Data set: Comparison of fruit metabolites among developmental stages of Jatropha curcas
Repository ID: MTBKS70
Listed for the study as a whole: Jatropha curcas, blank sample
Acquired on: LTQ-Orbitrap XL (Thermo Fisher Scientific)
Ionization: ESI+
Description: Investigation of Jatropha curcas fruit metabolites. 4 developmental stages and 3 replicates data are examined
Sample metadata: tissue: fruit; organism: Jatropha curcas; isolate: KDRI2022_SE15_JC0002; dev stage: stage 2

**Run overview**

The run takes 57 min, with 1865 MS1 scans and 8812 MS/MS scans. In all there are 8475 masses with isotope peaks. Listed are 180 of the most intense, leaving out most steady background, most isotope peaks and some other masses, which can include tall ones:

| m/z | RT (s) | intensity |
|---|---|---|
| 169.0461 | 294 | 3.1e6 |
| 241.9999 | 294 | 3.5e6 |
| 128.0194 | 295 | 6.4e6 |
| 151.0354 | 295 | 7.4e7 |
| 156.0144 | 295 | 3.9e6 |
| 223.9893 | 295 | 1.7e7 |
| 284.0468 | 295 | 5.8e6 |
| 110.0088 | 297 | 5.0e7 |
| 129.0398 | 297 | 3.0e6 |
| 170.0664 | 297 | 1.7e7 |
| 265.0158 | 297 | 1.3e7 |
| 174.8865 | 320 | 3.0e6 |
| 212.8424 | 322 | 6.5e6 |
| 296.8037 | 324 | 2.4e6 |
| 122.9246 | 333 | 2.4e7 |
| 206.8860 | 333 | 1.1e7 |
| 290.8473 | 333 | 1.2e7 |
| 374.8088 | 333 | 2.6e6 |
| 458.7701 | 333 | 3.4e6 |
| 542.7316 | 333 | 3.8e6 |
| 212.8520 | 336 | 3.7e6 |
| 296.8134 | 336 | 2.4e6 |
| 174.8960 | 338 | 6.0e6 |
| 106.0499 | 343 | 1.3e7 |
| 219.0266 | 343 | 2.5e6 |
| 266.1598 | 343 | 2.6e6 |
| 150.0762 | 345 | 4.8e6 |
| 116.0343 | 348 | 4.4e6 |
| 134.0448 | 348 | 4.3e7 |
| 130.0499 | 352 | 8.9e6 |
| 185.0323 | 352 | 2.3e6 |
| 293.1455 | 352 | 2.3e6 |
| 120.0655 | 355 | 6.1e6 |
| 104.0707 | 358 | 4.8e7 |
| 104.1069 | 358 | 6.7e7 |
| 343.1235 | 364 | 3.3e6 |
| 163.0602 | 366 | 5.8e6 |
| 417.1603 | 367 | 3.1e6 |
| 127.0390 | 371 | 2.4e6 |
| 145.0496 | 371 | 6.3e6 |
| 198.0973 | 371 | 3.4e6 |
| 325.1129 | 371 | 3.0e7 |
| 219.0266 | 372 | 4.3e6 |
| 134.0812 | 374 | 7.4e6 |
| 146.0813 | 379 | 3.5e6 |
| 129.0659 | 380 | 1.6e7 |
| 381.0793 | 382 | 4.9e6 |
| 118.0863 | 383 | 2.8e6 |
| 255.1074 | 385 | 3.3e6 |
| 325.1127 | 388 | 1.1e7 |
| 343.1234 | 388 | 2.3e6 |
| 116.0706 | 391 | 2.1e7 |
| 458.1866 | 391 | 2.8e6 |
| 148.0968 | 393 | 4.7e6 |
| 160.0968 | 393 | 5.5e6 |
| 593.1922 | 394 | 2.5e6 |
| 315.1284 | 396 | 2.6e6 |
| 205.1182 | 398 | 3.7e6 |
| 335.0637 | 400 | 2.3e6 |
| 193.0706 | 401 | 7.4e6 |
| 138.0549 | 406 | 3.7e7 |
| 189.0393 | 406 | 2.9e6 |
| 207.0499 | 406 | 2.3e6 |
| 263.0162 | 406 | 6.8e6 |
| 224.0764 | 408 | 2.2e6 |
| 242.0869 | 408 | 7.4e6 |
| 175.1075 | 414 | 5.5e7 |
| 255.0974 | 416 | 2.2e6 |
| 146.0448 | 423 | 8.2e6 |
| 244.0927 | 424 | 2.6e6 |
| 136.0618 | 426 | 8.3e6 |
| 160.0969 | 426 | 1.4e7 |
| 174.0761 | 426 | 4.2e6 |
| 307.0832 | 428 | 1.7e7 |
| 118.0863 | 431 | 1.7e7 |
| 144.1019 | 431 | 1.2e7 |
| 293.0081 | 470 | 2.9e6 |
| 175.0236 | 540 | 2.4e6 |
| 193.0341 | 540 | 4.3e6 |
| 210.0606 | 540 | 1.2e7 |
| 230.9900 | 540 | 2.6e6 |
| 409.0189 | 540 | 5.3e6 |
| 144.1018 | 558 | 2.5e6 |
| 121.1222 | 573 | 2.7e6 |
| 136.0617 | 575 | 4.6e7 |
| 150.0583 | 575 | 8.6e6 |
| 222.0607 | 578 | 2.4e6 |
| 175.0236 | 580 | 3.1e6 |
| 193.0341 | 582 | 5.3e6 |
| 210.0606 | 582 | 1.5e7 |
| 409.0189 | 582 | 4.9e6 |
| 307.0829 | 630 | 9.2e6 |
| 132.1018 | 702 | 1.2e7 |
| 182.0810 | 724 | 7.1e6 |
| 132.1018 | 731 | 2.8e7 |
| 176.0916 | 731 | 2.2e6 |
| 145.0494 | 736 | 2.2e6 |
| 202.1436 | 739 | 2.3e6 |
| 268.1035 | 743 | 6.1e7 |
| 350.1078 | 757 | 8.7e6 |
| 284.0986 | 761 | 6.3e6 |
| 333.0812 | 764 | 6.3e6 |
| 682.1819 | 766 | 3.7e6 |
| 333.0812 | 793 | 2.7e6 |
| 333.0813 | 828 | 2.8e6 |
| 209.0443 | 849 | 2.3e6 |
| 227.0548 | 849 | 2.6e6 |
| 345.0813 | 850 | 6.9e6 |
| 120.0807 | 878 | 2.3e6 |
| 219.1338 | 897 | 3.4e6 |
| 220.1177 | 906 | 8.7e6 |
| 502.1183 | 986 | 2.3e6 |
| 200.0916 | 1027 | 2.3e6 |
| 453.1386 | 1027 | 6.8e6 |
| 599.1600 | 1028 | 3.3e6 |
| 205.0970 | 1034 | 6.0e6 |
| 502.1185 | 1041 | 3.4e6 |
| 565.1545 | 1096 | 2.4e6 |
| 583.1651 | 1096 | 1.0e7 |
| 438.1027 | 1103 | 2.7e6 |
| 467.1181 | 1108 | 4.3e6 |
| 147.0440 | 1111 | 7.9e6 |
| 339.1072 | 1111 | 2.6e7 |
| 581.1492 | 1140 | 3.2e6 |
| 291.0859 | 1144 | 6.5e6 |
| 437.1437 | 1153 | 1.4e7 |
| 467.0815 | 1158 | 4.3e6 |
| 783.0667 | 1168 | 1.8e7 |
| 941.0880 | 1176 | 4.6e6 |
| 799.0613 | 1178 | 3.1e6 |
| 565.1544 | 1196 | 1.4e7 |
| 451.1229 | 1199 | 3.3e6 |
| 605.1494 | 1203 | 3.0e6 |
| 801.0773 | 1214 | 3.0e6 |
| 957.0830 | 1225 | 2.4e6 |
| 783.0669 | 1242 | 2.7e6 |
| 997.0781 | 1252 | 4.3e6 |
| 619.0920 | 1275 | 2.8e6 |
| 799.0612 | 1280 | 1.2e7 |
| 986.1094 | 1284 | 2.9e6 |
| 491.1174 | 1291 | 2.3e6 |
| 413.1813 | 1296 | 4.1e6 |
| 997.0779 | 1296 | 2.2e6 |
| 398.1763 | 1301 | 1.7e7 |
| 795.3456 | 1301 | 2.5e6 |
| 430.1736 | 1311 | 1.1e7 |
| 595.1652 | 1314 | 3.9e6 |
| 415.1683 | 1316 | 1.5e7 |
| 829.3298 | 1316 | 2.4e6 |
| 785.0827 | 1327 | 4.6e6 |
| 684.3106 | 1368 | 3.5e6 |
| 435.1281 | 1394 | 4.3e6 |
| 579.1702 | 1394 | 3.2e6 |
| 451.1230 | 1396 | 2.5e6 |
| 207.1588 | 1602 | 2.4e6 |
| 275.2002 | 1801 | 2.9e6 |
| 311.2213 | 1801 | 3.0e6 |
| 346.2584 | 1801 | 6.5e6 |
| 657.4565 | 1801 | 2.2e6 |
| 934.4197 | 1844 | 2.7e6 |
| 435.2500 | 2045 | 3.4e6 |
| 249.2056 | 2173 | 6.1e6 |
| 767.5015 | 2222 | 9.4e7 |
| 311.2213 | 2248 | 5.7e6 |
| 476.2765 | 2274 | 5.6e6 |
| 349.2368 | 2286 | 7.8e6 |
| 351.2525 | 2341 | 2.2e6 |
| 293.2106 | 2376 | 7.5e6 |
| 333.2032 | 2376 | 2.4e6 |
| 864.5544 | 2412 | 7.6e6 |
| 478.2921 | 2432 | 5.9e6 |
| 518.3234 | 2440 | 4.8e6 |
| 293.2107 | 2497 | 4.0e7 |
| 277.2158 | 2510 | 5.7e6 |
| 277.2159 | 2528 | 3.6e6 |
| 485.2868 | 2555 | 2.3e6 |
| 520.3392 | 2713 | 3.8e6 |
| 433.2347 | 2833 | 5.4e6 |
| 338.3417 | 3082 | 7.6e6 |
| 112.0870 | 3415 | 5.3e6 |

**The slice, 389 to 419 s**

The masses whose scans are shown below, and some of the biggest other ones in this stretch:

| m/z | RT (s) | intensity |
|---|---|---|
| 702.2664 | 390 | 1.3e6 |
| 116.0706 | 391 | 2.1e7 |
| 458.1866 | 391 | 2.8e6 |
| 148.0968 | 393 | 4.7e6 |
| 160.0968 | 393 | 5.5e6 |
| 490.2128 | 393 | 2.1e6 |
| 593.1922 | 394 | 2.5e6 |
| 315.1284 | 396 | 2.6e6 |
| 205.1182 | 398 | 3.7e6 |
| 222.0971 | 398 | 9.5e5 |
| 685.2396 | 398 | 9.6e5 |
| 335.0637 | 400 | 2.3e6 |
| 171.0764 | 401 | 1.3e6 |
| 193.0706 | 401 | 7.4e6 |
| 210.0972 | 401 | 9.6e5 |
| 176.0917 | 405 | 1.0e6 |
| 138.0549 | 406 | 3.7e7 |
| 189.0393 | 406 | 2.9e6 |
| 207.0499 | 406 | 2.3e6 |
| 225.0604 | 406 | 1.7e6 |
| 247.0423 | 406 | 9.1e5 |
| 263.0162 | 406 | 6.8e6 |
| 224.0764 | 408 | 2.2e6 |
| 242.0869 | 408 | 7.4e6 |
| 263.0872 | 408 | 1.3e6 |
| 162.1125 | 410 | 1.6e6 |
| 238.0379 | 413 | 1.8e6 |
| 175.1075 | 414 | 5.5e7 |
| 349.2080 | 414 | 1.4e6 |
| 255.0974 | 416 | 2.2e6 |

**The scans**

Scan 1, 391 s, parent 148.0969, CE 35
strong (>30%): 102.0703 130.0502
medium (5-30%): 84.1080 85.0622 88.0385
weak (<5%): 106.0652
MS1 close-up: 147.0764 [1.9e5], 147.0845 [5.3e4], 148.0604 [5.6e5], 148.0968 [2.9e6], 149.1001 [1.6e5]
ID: Tentative composition C6H14NO3+. A better scan would help confirm this. Some main peaks are unassigned, so the spectrum may be mixed.

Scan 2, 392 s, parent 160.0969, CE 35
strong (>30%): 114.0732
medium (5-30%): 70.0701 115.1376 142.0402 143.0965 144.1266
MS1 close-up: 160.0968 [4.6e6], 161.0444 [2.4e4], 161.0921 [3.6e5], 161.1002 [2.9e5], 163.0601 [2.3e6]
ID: Composition C7H14NO3+; not identified further. A better scan would help confirm this. Some main peaks are unassigned, so the spectrum may be mixed.

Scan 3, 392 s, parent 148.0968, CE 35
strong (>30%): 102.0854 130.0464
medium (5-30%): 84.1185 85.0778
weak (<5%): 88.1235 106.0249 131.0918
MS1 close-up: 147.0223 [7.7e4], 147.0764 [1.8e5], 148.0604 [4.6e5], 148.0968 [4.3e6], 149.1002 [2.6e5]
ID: Tentative composition C6H14NO3+. Some main peaks are unassigned, so the spectrum may be mixed.

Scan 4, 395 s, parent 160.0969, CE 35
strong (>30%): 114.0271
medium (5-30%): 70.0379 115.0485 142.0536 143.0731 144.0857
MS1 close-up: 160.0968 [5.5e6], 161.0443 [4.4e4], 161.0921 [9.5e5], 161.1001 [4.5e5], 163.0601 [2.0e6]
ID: Tentative composition C7H14NO3+. Some main peaks are unassigned, so the spectrum may be mixed.

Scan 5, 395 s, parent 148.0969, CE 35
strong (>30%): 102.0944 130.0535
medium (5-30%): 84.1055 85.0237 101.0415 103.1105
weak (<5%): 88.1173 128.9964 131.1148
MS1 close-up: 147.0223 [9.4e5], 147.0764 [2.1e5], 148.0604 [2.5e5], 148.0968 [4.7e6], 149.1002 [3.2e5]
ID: Tentative composition C6H14NO3+. Some main peaks are unassigned, so the spectrum may be mixed.

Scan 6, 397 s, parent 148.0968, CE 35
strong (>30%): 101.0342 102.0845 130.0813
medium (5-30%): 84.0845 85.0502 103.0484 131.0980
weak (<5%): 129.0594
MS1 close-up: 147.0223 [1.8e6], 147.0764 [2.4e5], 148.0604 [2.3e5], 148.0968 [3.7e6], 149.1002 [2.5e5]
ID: Composition C6H14NO3+; not identified further. Some main peaks are unassigned, so the spectrum may be mixed.

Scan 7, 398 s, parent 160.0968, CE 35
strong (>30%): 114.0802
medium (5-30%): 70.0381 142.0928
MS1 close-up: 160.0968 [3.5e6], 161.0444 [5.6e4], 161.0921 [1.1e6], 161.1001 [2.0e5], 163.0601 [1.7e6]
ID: Tentative composition C7H14NO3+. A better scan would help confirm this. Some main peaks are unassigned, so the spectrum may be mixed.

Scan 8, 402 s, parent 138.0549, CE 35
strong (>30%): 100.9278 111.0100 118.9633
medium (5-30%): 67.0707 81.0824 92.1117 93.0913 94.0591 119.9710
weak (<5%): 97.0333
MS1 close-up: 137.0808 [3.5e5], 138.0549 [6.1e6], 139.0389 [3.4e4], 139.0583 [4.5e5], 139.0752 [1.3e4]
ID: Tentative composition C7H8NO2+. Some main peaks are unassigned, so the spectrum may be mixed.

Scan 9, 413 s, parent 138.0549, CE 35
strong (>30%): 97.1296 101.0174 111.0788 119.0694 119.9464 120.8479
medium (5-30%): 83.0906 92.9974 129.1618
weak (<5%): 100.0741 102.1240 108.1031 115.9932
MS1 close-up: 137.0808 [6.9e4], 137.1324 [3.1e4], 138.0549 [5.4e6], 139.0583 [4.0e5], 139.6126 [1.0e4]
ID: Tentative composition C7H8NO2+. A better scan would help confirm this. Some main peaks are unassigned, so the spectrum may be mixed.

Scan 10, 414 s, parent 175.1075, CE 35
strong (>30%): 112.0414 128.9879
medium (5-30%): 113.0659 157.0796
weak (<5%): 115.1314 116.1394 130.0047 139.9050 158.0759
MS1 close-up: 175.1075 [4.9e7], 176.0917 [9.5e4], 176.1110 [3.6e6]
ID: Tentative composition C7H15N2O3+. A better scan would help confirm this. Some main peaks are unassigned, so the spectrum may be mixed.

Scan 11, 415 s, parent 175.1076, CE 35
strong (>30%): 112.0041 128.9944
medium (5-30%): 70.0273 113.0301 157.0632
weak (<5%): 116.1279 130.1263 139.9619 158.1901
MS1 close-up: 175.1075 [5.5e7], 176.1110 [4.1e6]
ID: Tentative composition C7H15N2O3+. A better scan would help confirm this. Some main peaks are unassigned, so the spectrum may be mixed.

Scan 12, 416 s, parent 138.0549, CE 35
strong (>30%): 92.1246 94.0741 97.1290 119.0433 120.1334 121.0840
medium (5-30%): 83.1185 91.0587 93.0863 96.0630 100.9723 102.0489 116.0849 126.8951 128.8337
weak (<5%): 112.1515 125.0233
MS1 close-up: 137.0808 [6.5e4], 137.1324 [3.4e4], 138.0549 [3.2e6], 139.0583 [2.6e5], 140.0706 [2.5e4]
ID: Tentative composition C7H8NO2+. A better scan would help confirm this. Some main peaks are unassigned, so the spectrum may be mixed.

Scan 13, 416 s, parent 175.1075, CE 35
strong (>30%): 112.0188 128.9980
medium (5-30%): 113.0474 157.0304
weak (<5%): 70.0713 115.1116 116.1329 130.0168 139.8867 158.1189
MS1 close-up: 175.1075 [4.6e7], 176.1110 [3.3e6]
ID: Tentative composition C7H15N2O3+. A better scan would help confirm this. Some main peaks are unassigned, so the spectrum may be mixed.

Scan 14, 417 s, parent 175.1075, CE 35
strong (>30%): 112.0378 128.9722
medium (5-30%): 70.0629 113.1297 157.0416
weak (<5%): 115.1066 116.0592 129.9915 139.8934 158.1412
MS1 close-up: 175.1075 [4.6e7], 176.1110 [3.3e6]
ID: Tentative composition C7H15N2O3+. A better scan would help confirm this.
Annotated peaks: 112.0378 = C5H6NO2+
Ranked candidates for C7H11NO3 [M+NH4]+: ethyl (3R)-4-cyano-3-hydroxybutanoate, CCOC(=O)CC(O)CC#N 0.11; not listed 0.89

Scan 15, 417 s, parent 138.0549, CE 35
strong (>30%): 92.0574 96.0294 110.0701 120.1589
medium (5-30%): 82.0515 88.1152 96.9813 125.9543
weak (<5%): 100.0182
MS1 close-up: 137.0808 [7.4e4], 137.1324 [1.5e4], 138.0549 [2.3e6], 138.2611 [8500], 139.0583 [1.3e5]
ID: Tentative composition C7H8NO2+. A better scan would help confirm this. Some main peaks are unassigned, so the spectrum may be mixed.

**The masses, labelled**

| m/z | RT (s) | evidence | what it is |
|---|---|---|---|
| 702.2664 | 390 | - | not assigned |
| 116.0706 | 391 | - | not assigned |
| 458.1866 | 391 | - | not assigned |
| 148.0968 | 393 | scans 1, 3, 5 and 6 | tentatively C6H14NO3+ (the spectrum may be mixed) |
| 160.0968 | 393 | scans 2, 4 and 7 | probably C7H14NO3+ (the spectrum may be mixed) |
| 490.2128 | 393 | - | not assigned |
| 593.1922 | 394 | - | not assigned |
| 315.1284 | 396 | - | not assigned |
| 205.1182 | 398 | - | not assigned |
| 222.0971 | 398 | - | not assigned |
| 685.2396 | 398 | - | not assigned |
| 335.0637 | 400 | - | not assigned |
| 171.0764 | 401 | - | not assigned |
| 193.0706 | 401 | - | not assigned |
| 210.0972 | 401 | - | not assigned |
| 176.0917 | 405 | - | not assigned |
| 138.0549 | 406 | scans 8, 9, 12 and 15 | tentatively C7H8NO2+ (the spectrum may be mixed) |
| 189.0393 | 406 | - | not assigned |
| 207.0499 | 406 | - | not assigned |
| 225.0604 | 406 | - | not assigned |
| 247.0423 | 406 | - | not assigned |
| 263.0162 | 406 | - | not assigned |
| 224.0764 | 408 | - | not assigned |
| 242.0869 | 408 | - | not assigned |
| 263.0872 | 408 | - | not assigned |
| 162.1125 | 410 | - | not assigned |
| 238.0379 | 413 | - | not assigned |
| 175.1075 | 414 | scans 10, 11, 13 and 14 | tentatively C7H15N2O3+ (the spectrum may be mixed) |
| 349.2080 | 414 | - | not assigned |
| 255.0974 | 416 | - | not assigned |